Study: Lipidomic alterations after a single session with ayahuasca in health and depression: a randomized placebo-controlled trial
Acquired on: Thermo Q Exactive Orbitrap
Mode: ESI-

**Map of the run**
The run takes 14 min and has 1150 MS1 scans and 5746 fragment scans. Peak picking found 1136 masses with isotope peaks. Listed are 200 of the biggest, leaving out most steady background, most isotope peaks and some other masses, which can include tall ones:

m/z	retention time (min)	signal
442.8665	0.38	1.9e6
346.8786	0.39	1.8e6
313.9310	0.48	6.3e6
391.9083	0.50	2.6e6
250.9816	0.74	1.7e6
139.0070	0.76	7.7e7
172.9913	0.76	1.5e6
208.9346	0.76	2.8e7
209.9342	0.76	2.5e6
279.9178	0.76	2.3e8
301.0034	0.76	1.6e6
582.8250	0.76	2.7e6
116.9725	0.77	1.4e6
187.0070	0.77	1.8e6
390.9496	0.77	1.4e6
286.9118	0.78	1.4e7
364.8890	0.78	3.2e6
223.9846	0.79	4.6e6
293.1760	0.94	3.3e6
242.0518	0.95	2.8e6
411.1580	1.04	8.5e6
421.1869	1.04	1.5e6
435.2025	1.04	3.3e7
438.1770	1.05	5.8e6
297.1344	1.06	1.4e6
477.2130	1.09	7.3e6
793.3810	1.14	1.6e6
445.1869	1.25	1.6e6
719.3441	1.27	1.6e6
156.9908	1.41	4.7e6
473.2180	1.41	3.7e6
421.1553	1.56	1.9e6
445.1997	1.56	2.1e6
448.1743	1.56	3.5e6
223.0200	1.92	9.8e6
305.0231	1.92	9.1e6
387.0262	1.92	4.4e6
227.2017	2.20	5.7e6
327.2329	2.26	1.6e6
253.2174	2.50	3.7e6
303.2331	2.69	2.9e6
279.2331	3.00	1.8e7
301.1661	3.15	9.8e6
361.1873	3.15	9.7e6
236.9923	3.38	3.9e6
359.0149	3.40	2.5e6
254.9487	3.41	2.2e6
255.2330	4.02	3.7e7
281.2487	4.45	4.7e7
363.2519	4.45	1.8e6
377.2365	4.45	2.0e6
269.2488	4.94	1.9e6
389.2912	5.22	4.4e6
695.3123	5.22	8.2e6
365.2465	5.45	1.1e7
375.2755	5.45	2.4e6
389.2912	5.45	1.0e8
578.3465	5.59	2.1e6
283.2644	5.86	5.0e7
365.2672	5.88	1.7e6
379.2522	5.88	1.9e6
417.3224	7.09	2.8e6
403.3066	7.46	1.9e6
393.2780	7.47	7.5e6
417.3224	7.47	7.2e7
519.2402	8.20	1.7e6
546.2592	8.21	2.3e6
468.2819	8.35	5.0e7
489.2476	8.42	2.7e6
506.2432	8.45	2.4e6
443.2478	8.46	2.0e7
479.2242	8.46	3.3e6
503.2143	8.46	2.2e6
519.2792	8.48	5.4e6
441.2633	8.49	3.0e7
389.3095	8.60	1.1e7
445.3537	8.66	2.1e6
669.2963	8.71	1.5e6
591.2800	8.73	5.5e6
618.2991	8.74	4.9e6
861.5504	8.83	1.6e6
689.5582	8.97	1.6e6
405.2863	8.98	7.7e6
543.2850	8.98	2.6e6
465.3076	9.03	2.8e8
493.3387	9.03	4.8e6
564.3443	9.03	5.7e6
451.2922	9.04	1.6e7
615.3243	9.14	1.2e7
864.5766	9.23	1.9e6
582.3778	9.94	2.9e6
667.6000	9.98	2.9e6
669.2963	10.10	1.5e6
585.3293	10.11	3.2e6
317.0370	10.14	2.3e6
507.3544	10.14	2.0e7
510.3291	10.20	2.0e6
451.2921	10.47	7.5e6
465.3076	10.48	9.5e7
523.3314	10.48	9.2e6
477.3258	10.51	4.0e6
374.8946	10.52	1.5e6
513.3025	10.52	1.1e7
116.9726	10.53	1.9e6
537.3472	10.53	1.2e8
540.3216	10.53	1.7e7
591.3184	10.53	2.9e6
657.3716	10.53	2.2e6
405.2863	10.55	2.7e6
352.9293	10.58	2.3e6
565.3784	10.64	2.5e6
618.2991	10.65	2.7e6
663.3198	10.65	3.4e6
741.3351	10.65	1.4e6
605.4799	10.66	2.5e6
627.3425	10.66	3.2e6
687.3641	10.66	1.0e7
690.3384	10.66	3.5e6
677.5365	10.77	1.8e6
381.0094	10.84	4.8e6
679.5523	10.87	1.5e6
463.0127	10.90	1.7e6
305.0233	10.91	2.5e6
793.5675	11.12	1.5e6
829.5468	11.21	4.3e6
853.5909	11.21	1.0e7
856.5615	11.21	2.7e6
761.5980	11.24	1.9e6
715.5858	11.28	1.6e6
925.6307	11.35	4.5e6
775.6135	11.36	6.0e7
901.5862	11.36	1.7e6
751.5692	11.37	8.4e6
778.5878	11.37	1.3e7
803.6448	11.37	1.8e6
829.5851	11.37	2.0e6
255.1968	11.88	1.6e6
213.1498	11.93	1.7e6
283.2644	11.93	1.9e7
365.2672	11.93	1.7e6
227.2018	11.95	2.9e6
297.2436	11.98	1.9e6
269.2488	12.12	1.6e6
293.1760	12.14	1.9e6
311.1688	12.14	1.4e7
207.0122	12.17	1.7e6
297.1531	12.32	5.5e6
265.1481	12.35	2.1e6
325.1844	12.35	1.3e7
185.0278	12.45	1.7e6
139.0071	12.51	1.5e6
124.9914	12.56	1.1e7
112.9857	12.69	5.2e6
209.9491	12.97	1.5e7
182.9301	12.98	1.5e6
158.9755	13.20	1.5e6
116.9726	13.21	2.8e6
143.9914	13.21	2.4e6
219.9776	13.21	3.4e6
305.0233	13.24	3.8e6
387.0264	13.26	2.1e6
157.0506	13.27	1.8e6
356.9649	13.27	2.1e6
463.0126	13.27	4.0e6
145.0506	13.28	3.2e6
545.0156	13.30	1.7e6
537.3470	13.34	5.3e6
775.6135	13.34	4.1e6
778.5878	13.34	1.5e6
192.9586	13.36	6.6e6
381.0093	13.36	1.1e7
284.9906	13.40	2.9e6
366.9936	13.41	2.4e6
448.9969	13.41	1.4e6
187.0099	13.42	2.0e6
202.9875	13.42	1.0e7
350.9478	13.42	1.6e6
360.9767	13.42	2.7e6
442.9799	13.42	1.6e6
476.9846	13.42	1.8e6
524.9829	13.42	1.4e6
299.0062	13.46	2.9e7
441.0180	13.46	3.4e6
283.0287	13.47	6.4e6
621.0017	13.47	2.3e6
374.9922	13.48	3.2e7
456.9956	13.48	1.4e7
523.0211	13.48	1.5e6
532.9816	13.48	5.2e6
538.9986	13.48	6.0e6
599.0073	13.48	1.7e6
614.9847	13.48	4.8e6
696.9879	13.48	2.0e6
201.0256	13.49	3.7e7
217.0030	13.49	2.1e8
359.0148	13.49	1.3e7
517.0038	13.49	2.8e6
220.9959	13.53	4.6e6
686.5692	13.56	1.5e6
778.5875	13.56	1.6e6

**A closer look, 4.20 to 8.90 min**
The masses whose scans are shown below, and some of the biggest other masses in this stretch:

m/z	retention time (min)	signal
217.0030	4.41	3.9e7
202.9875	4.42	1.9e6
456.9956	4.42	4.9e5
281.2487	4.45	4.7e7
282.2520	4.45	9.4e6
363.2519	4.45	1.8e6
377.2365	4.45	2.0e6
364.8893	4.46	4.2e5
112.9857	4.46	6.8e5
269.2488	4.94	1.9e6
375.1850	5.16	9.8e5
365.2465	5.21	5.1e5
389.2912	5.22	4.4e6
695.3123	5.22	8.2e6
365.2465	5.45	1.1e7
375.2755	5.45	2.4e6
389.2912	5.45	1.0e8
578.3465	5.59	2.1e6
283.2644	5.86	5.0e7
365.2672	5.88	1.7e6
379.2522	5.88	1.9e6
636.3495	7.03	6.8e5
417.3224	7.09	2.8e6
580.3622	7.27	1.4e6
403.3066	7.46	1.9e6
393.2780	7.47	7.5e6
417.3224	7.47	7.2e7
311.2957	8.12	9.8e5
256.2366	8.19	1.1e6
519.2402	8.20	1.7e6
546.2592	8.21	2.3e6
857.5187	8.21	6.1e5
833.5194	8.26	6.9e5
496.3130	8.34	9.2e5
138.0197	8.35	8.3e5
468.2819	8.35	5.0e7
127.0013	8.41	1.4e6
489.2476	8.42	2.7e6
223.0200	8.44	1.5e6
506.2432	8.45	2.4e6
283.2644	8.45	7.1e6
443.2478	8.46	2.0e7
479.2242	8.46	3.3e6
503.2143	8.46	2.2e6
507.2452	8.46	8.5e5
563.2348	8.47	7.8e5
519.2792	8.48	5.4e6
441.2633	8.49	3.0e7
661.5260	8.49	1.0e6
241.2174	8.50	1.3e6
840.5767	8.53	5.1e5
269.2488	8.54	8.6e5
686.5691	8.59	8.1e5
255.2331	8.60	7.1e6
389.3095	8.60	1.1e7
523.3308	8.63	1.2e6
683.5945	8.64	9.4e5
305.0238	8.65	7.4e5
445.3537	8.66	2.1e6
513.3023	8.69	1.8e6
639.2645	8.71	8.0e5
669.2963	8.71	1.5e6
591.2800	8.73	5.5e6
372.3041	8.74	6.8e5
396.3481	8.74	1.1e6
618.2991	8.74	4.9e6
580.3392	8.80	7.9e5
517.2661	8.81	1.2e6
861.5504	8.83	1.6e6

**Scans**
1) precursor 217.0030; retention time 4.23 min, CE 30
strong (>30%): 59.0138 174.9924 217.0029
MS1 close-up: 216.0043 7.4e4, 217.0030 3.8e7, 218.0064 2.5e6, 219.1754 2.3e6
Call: Neutral losses: C2H2O to 174.9924. Fragments with one fitting formula: 59.0138 C2H3O2-.

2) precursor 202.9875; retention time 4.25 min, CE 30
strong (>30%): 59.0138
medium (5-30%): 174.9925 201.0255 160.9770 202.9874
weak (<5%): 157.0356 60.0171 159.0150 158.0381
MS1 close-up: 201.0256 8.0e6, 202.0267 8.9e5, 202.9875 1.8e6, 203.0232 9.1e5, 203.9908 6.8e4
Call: Neutral losses: CO to 174.9925. Fragments with one fitting formula: 59.0138 C2H3O2-. Candidate ion formulas, none certain: C3H9O6P2-, score 0.40.

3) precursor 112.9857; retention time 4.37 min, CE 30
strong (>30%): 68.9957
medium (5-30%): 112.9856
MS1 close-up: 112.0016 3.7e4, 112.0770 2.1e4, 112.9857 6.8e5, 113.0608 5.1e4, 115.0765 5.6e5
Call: [M-H]- of C2HF3O2; best candidate, uncertain: Trifluoroacetic acid, O=C(O)C(F)(F)F. Confidence 0.69.
Peak formulas, by exact mass: 68.9957: CF3- | 112.9856: C2F3O2- (precursor)
Structure candidates for C2HF3O2 [M-H]-, most likely first: Trifluoroacetic acid, O=C(O)C(F)(F)F 0.69 | something else 0.31

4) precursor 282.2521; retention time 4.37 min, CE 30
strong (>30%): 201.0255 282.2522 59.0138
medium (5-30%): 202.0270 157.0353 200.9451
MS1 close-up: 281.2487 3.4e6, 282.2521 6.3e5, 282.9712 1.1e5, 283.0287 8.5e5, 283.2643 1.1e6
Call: Tentative composition C18H33O2-. The selected precursor is its M+1 isotope peak. The spectrum may be mixed.

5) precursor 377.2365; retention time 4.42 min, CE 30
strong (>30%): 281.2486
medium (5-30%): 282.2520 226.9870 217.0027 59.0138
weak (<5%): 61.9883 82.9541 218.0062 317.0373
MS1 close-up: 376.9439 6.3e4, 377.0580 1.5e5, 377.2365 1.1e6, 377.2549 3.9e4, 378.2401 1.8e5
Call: Fragments with one fitting formula: 59.0138 C2H3O2-. Candidate ion formulas, none certain: C19H37O5S-, score 0.09.

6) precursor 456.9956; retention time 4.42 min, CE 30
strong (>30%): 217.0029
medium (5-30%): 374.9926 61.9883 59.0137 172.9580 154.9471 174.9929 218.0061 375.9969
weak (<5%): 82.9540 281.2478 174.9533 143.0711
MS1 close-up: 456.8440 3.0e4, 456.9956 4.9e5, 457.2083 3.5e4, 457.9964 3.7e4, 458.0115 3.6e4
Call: Reads as metal adduct ion. Confidence 0.57.

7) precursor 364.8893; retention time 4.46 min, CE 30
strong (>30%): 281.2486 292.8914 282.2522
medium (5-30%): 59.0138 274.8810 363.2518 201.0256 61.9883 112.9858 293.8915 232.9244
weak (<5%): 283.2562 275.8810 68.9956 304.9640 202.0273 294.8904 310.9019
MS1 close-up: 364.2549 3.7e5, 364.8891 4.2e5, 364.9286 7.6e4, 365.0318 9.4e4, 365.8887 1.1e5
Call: Reads as inorganic or metal-containing ion. A better scan would help confirm this. Confidence 0.78. The spectrum may be mixed.

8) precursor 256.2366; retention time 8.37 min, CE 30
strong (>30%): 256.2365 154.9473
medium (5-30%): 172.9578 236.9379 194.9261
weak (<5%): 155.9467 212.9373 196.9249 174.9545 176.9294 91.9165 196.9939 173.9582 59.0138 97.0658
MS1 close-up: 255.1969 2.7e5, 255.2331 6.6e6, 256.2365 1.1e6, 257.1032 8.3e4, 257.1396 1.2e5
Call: Ion formula C16H31O2-; adduct and structure open. The selected precursor is its M+1 isotope peak.

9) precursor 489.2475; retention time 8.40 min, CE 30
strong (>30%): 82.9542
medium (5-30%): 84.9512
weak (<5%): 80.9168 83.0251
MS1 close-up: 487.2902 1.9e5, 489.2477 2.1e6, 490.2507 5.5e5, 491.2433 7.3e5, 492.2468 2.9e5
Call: Candidate ion formulas, none certain: C21H42ClO10-, score 0.11.

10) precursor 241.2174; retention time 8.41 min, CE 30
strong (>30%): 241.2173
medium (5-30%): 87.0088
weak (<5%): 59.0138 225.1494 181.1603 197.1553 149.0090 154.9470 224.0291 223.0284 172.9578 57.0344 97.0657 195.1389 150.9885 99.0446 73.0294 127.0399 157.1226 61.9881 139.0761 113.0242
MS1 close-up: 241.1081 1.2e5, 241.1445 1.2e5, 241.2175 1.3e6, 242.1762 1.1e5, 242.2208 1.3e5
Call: Tentative composition C15H29O2-.

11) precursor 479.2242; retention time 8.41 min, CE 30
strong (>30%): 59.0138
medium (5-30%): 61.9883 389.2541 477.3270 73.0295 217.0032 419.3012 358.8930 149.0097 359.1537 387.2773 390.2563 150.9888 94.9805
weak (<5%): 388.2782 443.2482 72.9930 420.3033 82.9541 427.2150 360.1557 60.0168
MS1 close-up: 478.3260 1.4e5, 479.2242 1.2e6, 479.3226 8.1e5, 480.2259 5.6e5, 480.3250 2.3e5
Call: Fragments with one fitting formula: 73.0295 C3H5O2-, 59.0138 C2H3O2-.

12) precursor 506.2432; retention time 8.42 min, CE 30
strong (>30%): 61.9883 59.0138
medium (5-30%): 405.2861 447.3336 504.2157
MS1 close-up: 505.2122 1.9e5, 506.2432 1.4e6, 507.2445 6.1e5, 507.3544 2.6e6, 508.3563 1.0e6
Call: Fragments with one fitting formula: 59.0138 C2H3O2-. Candidate ion formulas, none certain: C23H42NO7P2-, score 0.15.

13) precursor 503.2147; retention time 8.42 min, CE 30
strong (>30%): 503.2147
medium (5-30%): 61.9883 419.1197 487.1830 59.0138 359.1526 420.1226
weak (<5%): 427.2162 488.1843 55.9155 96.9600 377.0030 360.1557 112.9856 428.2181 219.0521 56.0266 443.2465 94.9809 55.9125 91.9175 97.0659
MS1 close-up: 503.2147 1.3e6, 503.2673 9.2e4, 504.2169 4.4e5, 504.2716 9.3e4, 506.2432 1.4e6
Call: Fragments with one fitting formula: 97.0659 C6H9O-, 59.0138 C2H3O2-.

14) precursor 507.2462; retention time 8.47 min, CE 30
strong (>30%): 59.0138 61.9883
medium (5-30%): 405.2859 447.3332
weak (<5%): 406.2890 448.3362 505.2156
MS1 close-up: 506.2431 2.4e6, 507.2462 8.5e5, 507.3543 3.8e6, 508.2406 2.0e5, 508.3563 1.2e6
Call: Fragments with one fitting formula: 59.0138 C2H3O2-. Candidate ion formulas, none certain: C24H35N4O8-, score 0.16. The spectrum may be mixed.

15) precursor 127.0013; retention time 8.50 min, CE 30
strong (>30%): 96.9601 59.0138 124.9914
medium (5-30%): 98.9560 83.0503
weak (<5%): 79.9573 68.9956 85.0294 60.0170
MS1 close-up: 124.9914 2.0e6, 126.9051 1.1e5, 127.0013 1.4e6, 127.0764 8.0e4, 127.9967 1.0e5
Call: Fragments with one fitting formula: 59.0138 C2H3O2-.

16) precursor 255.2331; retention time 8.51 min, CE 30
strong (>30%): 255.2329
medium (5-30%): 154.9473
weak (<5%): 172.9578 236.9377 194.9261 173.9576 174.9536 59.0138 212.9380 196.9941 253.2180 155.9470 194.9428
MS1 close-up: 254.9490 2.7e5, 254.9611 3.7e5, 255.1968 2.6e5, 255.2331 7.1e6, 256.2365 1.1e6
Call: Ion formula C16H31O2-; adduct and structure open.

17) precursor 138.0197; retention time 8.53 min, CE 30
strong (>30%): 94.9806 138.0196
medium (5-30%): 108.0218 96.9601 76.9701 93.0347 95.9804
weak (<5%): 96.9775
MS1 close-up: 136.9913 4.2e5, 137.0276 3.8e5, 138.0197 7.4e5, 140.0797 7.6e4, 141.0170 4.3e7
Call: Ion formula C6H4NO3-; adduct and structure open. Much of the strong signal is not assigned to this ion.

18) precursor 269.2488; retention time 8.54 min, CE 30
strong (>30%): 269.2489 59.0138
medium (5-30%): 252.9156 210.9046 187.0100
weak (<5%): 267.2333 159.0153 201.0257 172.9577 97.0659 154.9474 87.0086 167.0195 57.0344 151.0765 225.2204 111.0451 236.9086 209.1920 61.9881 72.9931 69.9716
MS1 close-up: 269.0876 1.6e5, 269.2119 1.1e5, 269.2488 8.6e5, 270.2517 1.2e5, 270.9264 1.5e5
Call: Likely formula C17H34O2 ([M-H]-, ion C17H33O2-).

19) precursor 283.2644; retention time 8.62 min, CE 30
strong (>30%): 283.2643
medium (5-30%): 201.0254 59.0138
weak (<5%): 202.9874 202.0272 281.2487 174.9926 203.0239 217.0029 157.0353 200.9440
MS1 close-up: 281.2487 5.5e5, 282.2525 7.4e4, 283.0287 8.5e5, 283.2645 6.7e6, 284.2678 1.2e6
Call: Likely formula C18H36O2 ([M-H]-, ion C18H35O2-).

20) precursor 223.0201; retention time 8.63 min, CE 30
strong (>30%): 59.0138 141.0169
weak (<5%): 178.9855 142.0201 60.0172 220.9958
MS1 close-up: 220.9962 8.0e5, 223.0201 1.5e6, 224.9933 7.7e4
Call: Likely salt cluster ion: C6H9O6Na2-. Confidence 0.97.

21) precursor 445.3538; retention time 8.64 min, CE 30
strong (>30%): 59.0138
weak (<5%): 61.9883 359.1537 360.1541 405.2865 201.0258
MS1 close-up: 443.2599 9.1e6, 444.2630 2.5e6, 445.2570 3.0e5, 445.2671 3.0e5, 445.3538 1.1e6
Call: Fragments with one fitting formula: 59.0138 C2H3O2-. Candidate ion formulas, none certain: C25H49O6-, score 0.80.

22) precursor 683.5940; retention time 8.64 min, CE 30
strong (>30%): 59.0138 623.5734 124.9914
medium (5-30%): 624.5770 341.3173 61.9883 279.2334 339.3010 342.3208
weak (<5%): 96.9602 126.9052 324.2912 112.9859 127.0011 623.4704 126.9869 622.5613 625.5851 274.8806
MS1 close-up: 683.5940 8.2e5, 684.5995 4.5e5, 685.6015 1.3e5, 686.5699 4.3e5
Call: Neutral losses: C2H4O2 to 623.5734. Fragments with one fitting formula: 59.0138 C2H3O2-.

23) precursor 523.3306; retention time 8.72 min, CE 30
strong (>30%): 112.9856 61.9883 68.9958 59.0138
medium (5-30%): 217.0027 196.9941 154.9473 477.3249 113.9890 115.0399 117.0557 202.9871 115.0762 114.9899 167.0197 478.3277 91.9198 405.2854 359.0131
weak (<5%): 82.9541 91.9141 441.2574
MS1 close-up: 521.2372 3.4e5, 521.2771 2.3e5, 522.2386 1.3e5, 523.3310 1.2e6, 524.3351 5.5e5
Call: Neutral losses: CH2O2 to 477.3249. Fragments with one fitting formula: 117.0557 C5H9O3-, 115.0762 C6H11O2-, 115.0399 C5H7O3-, 59.0138 C2H3O2-.

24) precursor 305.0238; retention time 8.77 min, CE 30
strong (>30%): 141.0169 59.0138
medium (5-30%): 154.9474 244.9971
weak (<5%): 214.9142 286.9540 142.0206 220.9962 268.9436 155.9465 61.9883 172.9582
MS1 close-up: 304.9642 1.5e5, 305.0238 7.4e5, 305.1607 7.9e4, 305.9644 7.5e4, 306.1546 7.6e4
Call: Likely salt cluster ion: C8H12O8Na3-. Confidence 0.97.

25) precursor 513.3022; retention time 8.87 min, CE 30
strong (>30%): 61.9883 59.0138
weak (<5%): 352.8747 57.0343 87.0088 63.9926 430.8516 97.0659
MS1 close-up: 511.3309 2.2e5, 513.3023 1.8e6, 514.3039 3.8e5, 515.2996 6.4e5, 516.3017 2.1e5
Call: Fragments with one fitting formula: 59.0138 C2H3O2-. Candidate ion formulas, none certain: C22H45N2O11-, score 0.29.

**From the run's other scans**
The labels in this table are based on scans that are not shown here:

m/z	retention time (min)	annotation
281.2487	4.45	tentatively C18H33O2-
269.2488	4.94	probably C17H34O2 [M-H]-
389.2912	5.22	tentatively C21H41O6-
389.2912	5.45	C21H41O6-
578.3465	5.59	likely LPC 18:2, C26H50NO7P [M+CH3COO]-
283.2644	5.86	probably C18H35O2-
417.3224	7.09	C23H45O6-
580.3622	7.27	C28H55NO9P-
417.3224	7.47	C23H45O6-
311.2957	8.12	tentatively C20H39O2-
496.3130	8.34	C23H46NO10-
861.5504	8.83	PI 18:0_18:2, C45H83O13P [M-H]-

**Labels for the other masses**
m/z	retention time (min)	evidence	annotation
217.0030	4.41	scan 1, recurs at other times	unknown (perhaps background, or a peak's tail)
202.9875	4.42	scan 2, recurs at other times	unknown (perhaps background, or a peak's tail)
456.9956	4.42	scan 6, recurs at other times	probably a metal adduct ion (perhaps background, or a peak's tail)
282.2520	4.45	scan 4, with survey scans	probably an isotope peak of 281.2487
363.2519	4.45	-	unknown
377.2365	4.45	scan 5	unknown
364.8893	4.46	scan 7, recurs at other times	probably an inorganic or metal-containing ion (perhaps background, or a peak's tail)
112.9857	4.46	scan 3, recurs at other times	tentatively Trifluoroacetic acid, C2HF3O2 [M-H]-, usually a lab contaminant (perhaps background, or a peak's tail)
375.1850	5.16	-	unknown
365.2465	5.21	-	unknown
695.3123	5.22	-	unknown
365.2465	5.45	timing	probably [M+Cl]- of the molecule that gives 389.2912 (C19H38O4)
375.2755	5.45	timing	probably [M+HCOO]- of the molecule that gives 389.2912 (C19H38O4)
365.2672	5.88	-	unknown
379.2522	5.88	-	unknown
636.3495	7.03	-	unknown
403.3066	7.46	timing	probably [M+HCOO]- of the molecule that gives 417.3224 (C21H42O4)
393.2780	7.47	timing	probably [M+Cl]- of the molecule that gives 417.3224 (C21H42O4)
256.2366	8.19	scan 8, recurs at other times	perhaps an isotope peak of C16H31O2- (perhaps background, or a peak's tail)
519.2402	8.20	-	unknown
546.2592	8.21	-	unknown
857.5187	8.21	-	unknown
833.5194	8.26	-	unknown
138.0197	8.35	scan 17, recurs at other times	probably C6H4NO3- (the spectrum may be mixed) (perhaps background, or a peak's tail)
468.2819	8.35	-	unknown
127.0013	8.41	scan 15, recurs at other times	unknown (perhaps background, or a peak's tail)
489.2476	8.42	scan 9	unknown
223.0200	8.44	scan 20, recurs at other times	probably a salt cluster ion (perhaps background, or a peak's tail)
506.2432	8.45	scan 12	unknown
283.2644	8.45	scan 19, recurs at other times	probably C18H36O2 [M-H]- (perhaps background, or a peak's tail)
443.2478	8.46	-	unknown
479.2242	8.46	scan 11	unknown
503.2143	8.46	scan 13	unknown
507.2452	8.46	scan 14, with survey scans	probably an isotope peak of 506.2432
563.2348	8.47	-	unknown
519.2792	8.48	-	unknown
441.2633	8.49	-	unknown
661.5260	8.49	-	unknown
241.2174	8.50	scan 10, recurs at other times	tentatively C15H29O2- (perhaps background, or a peak's tail)
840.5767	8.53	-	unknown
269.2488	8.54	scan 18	probably C17H34O2 [M-H]-
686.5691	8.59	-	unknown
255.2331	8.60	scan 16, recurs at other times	probably C16H31O2- (perhaps background, or a peak's tail)
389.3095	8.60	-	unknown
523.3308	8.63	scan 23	unknown
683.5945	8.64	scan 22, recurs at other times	unknown (perhaps background, or a peak's tail)
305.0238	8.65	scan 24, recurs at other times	probably a salt cluster ion (perhaps background, or a peak's tail)
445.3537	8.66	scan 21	unknown
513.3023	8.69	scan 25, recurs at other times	unknown (perhaps background, or a peak's tail)
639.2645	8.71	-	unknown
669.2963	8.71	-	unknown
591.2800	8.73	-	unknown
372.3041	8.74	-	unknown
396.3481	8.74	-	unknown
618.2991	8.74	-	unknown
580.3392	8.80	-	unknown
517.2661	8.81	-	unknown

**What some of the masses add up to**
- At 5.45 min, 3 masses probably come from one molecule, C19H38O4: 389.2912 [M+CH3COO]-, 375.2755 [M+HCOO]- and 365.2465 [M+Cl]-.
- At 7.47 min, 3 masses probably come from one molecule, C21H42O4: 417.3224 [M+CH3COO]-, 403.3066 [M+HCOO]- and 393.2780 [M+Cl]-.